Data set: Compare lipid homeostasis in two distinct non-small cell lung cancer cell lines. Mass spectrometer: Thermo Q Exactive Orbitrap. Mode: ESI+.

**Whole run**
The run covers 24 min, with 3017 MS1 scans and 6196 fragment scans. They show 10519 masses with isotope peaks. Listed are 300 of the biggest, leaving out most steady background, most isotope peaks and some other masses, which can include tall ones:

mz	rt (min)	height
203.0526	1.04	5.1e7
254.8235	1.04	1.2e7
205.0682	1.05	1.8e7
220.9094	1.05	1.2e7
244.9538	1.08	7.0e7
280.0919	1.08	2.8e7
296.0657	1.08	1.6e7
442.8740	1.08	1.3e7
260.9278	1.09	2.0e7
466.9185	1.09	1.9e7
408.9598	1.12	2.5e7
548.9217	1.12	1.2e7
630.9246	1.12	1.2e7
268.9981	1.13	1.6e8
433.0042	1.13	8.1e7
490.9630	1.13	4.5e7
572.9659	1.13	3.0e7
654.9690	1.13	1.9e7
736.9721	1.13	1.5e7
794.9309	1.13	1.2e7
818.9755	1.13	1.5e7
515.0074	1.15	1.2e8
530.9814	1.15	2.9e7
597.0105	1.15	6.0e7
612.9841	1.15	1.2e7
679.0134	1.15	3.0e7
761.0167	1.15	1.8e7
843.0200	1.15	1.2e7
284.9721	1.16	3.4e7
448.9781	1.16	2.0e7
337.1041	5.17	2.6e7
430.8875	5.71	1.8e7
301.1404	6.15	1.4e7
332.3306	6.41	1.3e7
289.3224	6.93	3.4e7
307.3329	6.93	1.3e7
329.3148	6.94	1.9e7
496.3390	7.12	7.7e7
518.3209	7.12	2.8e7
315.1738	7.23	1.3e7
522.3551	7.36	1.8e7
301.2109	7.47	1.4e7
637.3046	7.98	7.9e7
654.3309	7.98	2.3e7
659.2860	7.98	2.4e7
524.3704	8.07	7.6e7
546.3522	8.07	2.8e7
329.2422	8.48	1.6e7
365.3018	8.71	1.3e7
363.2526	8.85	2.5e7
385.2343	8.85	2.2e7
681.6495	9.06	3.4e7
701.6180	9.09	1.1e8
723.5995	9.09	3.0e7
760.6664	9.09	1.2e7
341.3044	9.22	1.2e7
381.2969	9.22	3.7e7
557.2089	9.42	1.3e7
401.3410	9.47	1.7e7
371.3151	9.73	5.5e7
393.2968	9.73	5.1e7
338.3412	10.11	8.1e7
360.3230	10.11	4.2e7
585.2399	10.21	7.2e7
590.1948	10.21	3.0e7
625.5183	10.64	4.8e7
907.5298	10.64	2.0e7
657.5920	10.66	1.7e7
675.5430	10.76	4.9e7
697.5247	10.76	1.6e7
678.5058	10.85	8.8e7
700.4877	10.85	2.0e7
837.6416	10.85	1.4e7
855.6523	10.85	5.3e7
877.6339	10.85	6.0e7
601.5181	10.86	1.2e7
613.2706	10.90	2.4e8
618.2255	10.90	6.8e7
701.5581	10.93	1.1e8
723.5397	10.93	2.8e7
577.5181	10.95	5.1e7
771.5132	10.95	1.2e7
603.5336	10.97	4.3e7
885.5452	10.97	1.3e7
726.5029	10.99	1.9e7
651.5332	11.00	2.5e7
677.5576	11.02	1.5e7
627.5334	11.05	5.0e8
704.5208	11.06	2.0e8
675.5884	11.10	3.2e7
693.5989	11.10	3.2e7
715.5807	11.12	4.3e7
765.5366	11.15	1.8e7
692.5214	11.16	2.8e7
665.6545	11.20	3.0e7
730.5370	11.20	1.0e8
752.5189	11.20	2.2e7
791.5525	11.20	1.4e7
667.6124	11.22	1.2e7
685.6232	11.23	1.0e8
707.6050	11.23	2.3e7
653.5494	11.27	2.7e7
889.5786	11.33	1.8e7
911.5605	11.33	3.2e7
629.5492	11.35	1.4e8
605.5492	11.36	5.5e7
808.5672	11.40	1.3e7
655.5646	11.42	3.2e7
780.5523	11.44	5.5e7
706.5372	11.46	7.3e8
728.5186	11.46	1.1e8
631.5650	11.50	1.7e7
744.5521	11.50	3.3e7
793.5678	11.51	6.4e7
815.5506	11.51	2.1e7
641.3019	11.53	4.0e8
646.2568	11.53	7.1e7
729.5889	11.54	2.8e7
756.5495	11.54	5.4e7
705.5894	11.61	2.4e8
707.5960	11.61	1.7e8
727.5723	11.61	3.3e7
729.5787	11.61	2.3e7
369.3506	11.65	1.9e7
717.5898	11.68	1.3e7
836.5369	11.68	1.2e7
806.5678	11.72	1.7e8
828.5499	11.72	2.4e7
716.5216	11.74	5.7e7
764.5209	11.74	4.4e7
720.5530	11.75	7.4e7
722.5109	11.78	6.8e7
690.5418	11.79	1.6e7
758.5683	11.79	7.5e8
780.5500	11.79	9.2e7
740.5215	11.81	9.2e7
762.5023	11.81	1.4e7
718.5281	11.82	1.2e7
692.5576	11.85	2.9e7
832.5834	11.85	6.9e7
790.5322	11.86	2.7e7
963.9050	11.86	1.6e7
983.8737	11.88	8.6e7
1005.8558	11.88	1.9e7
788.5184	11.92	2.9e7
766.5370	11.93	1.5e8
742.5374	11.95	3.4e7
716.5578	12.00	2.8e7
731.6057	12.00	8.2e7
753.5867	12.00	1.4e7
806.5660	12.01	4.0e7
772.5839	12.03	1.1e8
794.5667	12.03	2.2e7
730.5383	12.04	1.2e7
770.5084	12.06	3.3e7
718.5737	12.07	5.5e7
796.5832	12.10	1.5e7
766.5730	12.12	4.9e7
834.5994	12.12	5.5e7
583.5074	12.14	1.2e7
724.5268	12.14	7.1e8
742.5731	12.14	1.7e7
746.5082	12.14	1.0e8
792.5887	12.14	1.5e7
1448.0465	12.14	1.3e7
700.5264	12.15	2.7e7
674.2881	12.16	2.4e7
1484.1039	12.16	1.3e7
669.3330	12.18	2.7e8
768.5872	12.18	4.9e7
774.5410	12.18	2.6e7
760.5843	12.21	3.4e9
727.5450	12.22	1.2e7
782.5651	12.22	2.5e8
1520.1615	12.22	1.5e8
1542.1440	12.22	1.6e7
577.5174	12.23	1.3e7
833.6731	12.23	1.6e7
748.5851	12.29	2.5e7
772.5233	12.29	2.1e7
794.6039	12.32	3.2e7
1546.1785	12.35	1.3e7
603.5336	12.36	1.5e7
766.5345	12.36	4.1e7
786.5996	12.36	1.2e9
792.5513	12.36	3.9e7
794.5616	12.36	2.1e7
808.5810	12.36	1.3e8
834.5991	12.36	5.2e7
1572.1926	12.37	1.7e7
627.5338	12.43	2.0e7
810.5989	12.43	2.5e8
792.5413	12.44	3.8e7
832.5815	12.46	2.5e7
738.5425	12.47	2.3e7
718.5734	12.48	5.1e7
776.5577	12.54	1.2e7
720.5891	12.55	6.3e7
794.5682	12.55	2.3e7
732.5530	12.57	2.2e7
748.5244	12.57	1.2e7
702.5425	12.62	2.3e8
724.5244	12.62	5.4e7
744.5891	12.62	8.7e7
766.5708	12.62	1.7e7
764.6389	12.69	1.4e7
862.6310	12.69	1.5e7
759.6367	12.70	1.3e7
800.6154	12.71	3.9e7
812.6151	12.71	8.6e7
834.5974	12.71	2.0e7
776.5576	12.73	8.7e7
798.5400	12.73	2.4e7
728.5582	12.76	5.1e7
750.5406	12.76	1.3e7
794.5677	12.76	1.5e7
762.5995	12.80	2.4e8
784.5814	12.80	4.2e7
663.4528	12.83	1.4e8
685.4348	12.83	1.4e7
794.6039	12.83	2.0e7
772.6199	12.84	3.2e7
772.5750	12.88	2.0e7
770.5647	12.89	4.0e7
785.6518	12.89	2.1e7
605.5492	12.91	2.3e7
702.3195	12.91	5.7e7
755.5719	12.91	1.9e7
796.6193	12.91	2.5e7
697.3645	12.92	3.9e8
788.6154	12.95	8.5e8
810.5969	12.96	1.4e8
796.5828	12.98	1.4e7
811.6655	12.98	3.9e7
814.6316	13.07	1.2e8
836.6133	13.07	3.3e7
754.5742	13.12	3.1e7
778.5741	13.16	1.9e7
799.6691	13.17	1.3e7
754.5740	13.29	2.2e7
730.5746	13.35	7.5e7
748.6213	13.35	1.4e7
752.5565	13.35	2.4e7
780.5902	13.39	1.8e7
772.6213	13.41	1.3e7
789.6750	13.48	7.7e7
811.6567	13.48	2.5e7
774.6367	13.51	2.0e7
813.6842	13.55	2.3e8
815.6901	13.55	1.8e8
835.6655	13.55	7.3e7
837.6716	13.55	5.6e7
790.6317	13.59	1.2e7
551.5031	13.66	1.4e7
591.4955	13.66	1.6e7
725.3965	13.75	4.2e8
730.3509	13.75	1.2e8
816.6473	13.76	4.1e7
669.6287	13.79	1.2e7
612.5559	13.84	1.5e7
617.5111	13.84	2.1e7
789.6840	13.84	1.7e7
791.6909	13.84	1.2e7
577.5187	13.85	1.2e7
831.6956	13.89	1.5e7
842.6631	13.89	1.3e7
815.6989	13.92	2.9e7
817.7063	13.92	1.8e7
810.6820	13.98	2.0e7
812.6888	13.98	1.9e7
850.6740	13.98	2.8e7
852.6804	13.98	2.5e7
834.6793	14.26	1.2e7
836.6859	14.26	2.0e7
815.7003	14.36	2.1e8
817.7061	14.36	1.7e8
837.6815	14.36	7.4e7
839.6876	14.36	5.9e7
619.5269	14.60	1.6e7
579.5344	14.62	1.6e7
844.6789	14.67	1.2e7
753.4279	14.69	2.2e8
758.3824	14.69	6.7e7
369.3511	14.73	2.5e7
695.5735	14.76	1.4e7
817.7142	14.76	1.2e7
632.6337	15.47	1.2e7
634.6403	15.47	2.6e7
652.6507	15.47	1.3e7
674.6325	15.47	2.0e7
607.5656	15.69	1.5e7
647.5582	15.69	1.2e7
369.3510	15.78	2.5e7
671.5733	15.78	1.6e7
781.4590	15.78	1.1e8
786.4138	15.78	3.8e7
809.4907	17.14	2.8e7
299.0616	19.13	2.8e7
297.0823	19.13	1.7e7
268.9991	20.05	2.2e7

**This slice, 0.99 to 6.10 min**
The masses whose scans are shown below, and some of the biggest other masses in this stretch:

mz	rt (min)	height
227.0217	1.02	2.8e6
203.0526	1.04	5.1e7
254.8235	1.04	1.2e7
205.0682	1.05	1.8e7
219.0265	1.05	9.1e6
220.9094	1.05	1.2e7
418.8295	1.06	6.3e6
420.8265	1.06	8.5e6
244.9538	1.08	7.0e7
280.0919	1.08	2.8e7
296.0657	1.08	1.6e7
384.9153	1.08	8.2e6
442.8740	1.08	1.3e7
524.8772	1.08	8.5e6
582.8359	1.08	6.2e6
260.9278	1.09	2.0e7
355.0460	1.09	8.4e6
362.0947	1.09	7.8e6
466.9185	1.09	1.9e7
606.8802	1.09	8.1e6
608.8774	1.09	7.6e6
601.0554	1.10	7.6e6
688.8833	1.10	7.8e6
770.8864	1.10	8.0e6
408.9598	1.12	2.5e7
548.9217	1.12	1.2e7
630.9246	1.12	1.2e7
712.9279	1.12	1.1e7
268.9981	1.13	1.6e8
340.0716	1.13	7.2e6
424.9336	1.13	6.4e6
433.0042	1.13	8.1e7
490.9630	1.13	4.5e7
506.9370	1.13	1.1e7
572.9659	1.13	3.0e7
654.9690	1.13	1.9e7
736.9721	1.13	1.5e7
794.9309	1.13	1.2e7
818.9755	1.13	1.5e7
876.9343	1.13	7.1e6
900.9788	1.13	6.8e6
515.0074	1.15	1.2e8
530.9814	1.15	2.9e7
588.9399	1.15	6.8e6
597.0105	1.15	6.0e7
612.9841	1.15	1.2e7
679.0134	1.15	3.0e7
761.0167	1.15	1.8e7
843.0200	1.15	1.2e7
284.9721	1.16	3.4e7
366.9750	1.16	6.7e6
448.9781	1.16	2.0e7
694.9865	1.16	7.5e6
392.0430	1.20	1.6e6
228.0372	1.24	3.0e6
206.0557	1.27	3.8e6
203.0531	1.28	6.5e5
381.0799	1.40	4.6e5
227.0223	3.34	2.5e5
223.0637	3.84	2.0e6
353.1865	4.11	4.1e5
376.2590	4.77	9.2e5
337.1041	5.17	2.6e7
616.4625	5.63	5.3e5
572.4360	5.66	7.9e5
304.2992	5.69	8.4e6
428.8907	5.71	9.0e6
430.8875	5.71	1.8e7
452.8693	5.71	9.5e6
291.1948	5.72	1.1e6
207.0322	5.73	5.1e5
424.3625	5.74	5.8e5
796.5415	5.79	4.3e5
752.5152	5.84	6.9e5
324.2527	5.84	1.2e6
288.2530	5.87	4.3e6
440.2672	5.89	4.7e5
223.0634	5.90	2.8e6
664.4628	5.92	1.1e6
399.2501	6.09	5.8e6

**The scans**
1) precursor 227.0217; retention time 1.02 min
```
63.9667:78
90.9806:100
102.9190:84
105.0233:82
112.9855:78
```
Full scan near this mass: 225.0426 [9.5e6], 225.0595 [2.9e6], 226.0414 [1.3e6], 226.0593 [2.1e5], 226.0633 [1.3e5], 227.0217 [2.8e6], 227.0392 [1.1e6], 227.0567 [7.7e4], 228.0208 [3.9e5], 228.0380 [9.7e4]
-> Reads as inorganic or metal-containing ion.

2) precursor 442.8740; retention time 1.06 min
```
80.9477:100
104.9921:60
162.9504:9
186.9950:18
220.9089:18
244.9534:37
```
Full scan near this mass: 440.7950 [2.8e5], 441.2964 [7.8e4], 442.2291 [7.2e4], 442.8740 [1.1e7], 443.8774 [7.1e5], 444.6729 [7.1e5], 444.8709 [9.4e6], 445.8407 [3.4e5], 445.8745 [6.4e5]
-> Reads as inorganic or metal-containing ion.

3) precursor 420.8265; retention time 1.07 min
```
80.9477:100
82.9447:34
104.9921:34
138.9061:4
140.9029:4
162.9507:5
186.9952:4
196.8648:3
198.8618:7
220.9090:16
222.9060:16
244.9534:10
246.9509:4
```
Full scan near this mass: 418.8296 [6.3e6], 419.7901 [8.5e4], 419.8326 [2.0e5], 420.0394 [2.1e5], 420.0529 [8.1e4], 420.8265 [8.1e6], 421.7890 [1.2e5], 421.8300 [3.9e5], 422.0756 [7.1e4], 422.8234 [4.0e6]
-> Reads as inorganic or metal-containing ion.

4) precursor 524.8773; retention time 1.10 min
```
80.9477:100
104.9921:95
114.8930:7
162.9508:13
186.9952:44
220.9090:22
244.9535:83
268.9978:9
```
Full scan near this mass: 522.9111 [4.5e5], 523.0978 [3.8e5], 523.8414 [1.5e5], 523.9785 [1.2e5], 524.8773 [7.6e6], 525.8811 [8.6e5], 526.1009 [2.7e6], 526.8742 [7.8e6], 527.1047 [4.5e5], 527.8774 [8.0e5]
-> Reads as inorganic or metal-containing ion.

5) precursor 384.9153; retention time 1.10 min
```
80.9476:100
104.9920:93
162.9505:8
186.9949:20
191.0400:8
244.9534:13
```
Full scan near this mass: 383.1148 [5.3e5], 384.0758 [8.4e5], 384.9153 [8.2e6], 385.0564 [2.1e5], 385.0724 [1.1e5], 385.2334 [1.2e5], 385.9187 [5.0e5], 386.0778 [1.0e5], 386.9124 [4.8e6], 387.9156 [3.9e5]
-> Likely salt cluster ion: C6H9O6Cl2Na6+.

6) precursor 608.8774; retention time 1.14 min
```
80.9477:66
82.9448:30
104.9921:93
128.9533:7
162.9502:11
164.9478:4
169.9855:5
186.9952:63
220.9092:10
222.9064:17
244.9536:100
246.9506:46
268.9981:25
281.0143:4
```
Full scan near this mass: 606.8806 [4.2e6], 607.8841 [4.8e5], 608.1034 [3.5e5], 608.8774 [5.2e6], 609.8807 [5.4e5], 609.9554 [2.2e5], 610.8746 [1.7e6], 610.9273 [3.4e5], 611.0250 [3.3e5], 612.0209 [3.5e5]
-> Reads as inorganic or metal-containing ion.

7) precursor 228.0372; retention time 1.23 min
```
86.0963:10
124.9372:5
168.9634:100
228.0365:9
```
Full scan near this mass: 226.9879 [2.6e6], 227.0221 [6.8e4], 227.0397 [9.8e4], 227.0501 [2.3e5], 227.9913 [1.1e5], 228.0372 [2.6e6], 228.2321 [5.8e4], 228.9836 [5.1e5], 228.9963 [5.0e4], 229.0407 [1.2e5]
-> Reads as inorganic or metal-containing ion.

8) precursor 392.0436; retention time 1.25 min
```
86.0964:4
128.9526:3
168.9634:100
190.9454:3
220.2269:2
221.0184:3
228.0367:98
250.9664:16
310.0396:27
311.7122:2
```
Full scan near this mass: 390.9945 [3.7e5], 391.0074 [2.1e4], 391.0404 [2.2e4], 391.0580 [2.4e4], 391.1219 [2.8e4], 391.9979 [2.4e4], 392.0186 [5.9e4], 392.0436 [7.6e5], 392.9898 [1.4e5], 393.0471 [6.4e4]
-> Ranked ion formulas (unconfirmed): C16H14F3KN3OS+ 0.46.

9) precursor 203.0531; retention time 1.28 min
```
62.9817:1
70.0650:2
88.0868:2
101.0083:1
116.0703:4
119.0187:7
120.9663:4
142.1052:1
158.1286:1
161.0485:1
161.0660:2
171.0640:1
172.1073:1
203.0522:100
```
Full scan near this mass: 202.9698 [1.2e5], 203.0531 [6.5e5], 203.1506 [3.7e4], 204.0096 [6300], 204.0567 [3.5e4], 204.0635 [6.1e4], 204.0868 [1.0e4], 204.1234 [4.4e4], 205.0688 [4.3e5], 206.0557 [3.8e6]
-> No confident match or formula.

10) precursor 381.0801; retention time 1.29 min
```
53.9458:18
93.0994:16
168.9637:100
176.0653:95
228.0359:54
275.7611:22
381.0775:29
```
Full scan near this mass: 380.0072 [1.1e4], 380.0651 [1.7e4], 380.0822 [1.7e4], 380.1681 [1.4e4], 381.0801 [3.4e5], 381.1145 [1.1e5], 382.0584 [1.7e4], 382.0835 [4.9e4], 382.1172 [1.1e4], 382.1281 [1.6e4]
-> Ranked ion formulas (unconfirmed): C13H23N2O5P2S+ 0.18.

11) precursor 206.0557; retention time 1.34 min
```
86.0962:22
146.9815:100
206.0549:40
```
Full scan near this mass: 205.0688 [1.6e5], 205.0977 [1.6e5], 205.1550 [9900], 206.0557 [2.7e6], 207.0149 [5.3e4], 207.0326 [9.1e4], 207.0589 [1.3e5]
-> [M+Na]+ of C5H14NO4P, probably Phosphocholine, C[N+](C)(C)CCOP(=O)([O-])O. Likely class: Organic phosphoric acids and derivatives.
Possible structures for C5H14NO4P [M+Na]+ (probability): Phosphocholine, C[N+](C)(C)CCOP(=O)([O-])O: 89% | none of these: 11%
Peak assignments: 86.0962 = C5H12N+ | 146.9815 = C2H5NaO4P+ loss of C3H9N | 206.0549 = precursor

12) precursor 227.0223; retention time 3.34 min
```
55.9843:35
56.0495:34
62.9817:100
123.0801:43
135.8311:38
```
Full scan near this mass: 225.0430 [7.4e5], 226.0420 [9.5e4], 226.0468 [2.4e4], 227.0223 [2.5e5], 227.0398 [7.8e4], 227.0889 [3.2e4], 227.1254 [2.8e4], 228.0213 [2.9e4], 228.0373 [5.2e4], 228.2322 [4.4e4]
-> Reads as inorganic or metal-containing ion.

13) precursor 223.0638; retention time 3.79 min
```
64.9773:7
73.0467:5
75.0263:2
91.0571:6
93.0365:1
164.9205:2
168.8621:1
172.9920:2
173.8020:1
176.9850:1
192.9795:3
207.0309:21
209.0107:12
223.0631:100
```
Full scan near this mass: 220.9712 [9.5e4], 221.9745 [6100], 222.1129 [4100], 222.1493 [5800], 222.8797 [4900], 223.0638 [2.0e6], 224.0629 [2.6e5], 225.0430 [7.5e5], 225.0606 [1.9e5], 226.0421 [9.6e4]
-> Reads as siloxane background ion.

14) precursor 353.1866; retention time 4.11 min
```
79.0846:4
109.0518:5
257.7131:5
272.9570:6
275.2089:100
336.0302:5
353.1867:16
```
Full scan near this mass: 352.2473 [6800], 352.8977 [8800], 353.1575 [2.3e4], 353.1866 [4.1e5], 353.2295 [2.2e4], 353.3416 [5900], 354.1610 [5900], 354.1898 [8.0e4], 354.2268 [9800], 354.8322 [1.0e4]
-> Ion formula probably C16H30N2NaO3S+. This scan alone may not settle the call.
Peak assignments: 275.2089 = C15H28N2NaO+ loss of CH2O2S | 353.1867 = precursor

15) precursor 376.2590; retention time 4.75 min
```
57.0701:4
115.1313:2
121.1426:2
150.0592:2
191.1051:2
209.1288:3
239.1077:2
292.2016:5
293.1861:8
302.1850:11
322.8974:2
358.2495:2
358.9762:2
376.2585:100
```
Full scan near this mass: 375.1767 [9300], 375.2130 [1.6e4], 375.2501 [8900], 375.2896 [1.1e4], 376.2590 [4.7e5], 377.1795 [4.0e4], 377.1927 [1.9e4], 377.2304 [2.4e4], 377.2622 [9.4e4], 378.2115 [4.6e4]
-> [M+H]+ of C21H33N3O3, probably CC(C)(C)C(=O)Nc1cc(NC(=O)C(C)(C)C)cc(NC(=O)C(C)(C)C)c1.
Possible structures for C21H33N3O3 [M+H]+ (probability): CC(C)(C)C(=O)Nc1cc(NC(=O)C(C)(C)C)cc(NC(=O)C(C)(C)C)c1: 73% | none of these: 27%
Peak assignments: 57.0701 = C4H9+ | 191.1051 = C10H13N3O+• | 209.1288 = C11H17N2O2+ | 292.2016 = C16H26N3O2+ loss of C5H8O | 293.1861 = C16H25N2O3+ loss of C5H9N | 302.1850 = C17H24N3O2+ loss of C4H10O | 358.2495 = C21H32N3O2+ loss of H2O | 376.2585 = precursor

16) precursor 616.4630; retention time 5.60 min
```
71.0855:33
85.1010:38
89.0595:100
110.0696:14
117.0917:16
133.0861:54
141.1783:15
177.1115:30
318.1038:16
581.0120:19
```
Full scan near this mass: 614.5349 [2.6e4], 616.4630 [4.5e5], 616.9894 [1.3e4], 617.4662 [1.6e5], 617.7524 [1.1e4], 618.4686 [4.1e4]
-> Tentatively CCCCCCCCCCOCCOCCOCCOCCOCCOCCOCCOCCOCCOCCO or a related isomer (C30H62O11, [M+NH4]+). Likely class: Organooxygen compounds.
Peak assignments: 71.0855 = C5H11+ | 85.1010 = C6H13+ | 89.0595 = C4H9O2+ | 117.0917 = C6H13O2+ | 133.0861 = C6H13O3+ | 177.1115 = C8H17O4+

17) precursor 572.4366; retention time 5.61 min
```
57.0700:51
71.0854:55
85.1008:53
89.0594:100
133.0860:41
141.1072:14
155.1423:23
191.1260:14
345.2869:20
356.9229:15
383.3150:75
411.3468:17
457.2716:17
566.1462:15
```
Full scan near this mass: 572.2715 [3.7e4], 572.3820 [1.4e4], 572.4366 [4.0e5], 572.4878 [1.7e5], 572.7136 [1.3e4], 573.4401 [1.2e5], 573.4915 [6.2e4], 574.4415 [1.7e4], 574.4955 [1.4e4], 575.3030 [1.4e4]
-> Tentatively CCCCCCCCCCOCCOCCOCCOCCOCCOCCOCCOCCOCCO or a related isomer (C28H58O10, [M+NH4]+). This scan alone may not settle the call.
Peak assignments: 57.0700 = C4H9+ | 71.0854 = C5H11+ | 85.1008 = C6H13+ | 89.0594 = C4H9O2+ | 133.0860 = C6H13O3+ | 155.1423 = C10H19O+ | 411.3468 = C25H47O4+

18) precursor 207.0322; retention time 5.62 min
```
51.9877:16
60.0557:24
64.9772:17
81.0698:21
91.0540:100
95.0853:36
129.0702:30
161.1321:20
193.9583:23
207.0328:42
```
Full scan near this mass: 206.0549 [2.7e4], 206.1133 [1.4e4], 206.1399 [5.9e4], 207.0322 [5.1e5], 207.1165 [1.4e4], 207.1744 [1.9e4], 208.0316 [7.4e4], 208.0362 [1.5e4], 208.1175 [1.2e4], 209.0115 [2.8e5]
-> Low-mass fragments fit 91.0540 C7H7+, 81.0698 C6H9+.

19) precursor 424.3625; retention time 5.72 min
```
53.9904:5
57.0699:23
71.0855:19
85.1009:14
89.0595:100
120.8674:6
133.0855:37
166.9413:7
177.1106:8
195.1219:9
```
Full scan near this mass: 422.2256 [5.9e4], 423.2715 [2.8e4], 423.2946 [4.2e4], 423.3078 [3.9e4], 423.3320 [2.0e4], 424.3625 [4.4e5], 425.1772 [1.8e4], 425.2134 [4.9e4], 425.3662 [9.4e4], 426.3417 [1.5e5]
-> Laureth-5, CCCCCCCCCCCCOCCOCCOCCOCCOCCO or a close isomer (C22H46O6, [M+NH4]+). Likely class: Organooxygen compounds.
Possible structures for C22H46O6 [M+NH4]+ (probability): Laureth-5, CCCCCCCCCCCCOCCOCCOCCOCCOCCO: 33% | CCCCCC(C)CCCCCOCCOCCOCCOCCOCCO: 7% | CCCCCCCCC(C)CCOCCOCCOCCOCCOCCO: 6% | CCCCCCC(C)CCCCOCCOCCOCCOCCOCCO: 3% | none of these: 51%
Peak assignments: 57.0699 = C4H9+ | 71.0855 = C5H11+ | 85.1009 = C6H13+ | 195.1219 = C8H19O5+

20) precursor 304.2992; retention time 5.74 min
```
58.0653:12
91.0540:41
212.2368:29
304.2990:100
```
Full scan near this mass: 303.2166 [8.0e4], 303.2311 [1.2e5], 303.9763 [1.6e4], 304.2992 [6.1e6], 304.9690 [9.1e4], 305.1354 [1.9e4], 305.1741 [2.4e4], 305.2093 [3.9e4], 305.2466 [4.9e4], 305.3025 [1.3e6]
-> Benzododecinium, CCCCCCCCCCCC[N+](C)(C)Cc1ccccc1 or a close isomer (C21H38N, [M]+). Likely class: Benzene and substituted derivatives.
Peak assignments: 58.0653 = C3H8N+ | 91.0540 = C7H7+ | 212.2368 = C14H30N+ loss of C7H8 | 304.2990 = precursor

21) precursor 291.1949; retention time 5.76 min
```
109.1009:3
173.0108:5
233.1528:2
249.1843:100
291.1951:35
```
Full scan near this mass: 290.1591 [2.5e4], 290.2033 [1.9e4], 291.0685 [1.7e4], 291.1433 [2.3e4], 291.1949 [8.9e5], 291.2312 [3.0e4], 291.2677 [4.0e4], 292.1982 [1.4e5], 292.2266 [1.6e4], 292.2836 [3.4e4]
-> The ion is C18H27O3+.
Peak assignments: 249.1843 = C16H25O2+ loss of C2H2O | 291.1951 = precursor

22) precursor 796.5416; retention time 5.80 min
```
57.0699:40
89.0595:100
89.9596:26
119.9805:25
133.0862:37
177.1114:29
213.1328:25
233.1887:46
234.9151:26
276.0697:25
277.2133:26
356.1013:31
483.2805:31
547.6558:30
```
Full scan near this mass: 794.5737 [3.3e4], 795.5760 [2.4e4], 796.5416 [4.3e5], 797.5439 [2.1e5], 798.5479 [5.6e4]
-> Ion formula probably C40H78NO14+. This scan alone may not settle the call.
Peak assignments: 57.0699 = C4H9+ | 89.0595 = C4H9O2+ | 133.0862 = C6H13O3+ | 177.1114 = C8H17O4+ | 233.1887 = C16H25O+ | 483.2805 = C22H43O11+

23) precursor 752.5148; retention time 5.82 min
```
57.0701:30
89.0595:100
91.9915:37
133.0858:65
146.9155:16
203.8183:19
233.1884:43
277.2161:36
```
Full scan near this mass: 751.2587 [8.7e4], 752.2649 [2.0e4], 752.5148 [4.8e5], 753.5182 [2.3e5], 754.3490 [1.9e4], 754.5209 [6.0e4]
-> C38H74NO13+; most likely C38H70O13 as [M+NH4]+. No structure assigned. Likely class: Benzene and substituted derivatives.
Possible structures for C38H70O13 [M+NH4]+ (probability): CC(C)(C)CC(C)(C)c1ccc(OCCOCCOCCOCCOCCOCCOCCOCCOCCOCCOCCOCCO)cc1: 46% | CCCCCCCCc1ccc(OCCOCCOCCOCCOCCOCCOCCOCCOCCOCCOCCOCCO)cc1: 11% | none of these: 43%
Peak assignments: 57.0701 = C4H9+ | 89.0595 = C4H9O2+ | 133.0858 = C6H13O3+ | 277.2161 = C18H29O2+

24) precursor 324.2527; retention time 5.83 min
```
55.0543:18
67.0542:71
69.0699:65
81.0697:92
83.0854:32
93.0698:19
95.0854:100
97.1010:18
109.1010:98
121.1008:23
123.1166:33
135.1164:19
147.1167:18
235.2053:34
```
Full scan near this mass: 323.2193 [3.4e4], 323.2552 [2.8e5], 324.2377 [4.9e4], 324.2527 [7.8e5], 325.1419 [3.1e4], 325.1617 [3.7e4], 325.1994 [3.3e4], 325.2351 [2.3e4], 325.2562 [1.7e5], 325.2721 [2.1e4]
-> The ion is C19H34NO3+.
Peak assignments: 55.0543 = C4H7+ | 67.0542 = C5H7+ | 69.0699 = C5H9+ | 81.0697 = C6H9+ | 83.0854 = C6H11+ | 93.0698 = C7H9+ | 95.0854 = C7H11+ | 97.1010 = C7H13+ | 109.1010 = C8H13+ | 121.1008 = C9H13+ | 123.1166 = C9H15+ | 135.1164 = C10H15+ | 147.1167 = C11H15+ | 235.2053 = C16H27O+ loss of C3H7NO2

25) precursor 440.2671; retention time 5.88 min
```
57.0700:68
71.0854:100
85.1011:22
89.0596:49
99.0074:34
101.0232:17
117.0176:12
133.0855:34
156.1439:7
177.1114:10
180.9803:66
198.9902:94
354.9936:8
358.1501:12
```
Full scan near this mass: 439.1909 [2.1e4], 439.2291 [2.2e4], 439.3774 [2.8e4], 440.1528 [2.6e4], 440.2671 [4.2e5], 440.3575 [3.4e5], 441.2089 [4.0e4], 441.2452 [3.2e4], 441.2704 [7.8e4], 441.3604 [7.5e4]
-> C20H38O7S, [M+NH4]+: Docusate or an isomer (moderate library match). CCCCC(CC)COC(=O)CC(C(=O)OCC(CC)CCCC)S(=O)(=O)O. Compound class: Lipids and lipid-like molecules / Fatty Acyls.
Peak assignments: 57.0700 = C4H9+ | 71.0854 = C5H11+ | 99.0074 = C4H3O3+ | 101.0232 = C4H5O3+ | 117.0176 = C4H5O4+ | 180.9803 = C4H5O6S+ | 198.9902 = C4H7O7S+

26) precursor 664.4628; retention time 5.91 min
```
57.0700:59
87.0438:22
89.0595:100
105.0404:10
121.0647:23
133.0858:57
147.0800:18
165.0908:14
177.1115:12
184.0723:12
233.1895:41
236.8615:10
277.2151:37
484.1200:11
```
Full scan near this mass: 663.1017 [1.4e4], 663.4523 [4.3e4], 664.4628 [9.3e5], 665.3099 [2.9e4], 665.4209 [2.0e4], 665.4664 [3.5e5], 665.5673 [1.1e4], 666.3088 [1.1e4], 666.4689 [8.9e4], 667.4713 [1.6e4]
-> C34H66NO11+; most likely C34H62O11 as [M+NH4]+. No structure assigned.
Possible structures for C34H62O11 [M+NH4]+ (probability): Oxtoxynol-10, CC(C)(C)CC(C)(C)c1ccc(OCCOCCOCCOCCOCCOCCOCCOCCOCCOCCO)cc1: 48% | CCCCCCCCc1ccc(OCCOCCOCCOCCOCCOCCOCCOCCOCCOCCO)cc1: 10% | none of these: 42%
Peak assignments: 57.0700 = C4H9+ | 87.0438 = C4H7O2+ | 89.0595 = C4H9O2+ | 121.0647 = C8H9O+ | 133.0858 = C6H13O3+ | 147.0800 = C10H11O+ | 165.0908 = C10H13O2+ | 177.1115 = C8H17O4+ | 233.1895 = C16H25O+ | 277.2151 = C18H29O2+

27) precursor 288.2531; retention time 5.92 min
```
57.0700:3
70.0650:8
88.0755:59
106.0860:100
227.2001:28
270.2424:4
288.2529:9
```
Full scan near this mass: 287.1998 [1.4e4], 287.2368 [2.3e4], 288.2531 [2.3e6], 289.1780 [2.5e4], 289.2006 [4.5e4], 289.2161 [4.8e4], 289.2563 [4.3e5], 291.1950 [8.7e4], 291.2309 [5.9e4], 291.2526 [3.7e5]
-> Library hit: Lauryl diethanolamide; C16H33NO3; [M+H]+; OCCN(CCO)C(=O)CCCCCCCCCCC. Chain, branch and double-bond positions are not determined. (Lipids and lipid-like molecules / Fatty Acyls).
Peak assignments: 57.0700 = C4H9+ | 70.0650 = C4H8N+ | 88.0755 = C4H10NO+ | 106.0860 = C4H12NO2+ | 227.2001 = C14H27O2+ loss of C2H7NO | 270.2424 = C16H32NO2+ loss of H2O | 288.2529 = precursor

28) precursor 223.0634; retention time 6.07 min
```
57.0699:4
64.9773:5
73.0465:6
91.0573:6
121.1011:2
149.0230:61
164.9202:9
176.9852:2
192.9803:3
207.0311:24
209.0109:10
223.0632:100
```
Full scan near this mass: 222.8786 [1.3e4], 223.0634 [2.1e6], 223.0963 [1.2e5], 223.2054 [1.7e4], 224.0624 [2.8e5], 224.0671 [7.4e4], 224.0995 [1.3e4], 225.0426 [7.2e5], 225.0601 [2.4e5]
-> Reads as siloxane background ion. This scan alone may not settle the call.

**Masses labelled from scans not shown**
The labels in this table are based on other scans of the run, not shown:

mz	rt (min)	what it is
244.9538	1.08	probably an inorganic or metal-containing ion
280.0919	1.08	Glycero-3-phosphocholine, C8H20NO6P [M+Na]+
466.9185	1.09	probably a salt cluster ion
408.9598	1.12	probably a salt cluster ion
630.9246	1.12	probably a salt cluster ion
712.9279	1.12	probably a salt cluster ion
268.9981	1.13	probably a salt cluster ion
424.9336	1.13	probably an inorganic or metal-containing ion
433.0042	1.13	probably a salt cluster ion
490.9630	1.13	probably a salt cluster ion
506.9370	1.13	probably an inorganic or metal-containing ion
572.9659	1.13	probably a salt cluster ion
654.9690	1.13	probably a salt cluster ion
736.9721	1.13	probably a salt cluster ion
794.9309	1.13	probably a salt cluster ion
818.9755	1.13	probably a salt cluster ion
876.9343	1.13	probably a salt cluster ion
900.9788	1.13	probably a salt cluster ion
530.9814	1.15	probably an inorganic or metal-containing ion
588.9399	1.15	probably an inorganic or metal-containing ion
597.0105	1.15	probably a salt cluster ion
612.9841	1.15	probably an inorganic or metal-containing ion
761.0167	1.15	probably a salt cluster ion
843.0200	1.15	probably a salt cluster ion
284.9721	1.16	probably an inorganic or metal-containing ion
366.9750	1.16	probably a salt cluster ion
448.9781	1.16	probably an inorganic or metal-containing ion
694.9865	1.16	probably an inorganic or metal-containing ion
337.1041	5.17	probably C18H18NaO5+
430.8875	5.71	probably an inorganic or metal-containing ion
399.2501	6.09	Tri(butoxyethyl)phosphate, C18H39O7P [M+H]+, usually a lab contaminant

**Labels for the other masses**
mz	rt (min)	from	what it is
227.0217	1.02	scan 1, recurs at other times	probably an inorganic or metal-containing ion (perhaps background, or a peak's tail)
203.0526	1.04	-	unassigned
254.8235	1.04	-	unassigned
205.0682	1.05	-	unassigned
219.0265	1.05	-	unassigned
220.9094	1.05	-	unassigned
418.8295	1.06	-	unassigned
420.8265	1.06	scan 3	probably an inorganic or metal-containing ion
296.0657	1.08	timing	probably [M+K]+ of the molecule that gives 280.0919 (Glycero-3-phosphocholine)
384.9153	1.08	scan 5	probably a salt cluster ion
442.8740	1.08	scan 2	probably an inorganic or metal-containing ion
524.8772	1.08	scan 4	probably an inorganic or metal-containing ion
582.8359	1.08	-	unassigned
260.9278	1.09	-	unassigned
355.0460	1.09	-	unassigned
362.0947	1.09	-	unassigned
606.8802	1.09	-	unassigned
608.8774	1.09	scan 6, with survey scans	probably an isotope peak of 606.8802
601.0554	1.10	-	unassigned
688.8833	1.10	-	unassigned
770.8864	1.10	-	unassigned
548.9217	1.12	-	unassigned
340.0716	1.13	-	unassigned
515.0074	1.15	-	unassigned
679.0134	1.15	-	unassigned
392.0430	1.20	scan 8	unassigned
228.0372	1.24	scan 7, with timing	probably [M+2Na-H]+ of the molecule that gives 206.0557 (likely Phosphocholine)
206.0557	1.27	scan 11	likely Phosphocholine, C5H14NO4P [M+Na]+
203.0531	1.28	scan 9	unassigned
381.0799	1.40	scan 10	unassigned
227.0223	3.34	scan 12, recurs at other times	probably an inorganic or metal-containing ion (perhaps background, or a peak's tail)
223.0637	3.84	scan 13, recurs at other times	probably a siloxane background ion (perhaps background, or a peak's tail)
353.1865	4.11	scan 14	tentatively C16H30N2NaO3S+
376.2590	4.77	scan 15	likely CC(C)(C)C(=O)Nc1cc(NC(=O)C(C)(C)C)cc(NC(=O)C(C)(C)C)c1, C21H33N3O3 [M+H]+, usually a lab contaminant
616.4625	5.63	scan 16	tentatively CCCCCCCCCCOCCOCCOCCOCCOCCOCCOCCOCCOCCOCCO or an isomer, C30H62O11 [M+NH4]+, usually a lab contaminant
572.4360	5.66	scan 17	tentatively CCCCCCCCCCOCCOCCOCCOCCOCCOCCOCCOCCOCCO or an isomer, C28H58O10 [M+NH4]+, usually a lab contaminant
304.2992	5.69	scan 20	Benzododecinium or an isomer, C21H38N [M]+, usually a lab contaminant
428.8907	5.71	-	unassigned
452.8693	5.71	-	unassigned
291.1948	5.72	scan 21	C18H27O3+
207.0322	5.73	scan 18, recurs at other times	unassigned (perhaps background, or a peak's tail)
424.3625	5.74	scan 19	Laureth-5 or an isomer, C22H46O6 [M+NH4]+, usually a lab contaminant
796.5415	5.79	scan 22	tentatively C40H78NO14+
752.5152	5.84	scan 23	probably C38H70O13 [M+NH4]+
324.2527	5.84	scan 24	C19H34NO3+
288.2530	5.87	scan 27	putatively Lauryl diethanolamide or an isomer, C16H33NO3 [M+H]+, usually a lab contaminant
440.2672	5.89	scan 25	tentatively Docusate or an isomer, C20H38O7S [M+NH4]+, usually a lab contaminant
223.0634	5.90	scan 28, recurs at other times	probably a siloxane background ion (perhaps background, or a peak's tail)
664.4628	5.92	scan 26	probably C34H62O11 [M+NH4]+

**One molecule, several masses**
- At 1.08 min, 2 masses probably come from one molecule, Glycero-3-phosphocholine (C8H20NO6P): 280.0919 [M+Na]+ and 296.0657 [M+K]+.
- At 1.27 min, 2 masses probably come from one molecule, likely Phosphocholine (C5H14NO4P): 206.0557 [M+Na]+ and 228.0372 [M+2Na-H]+.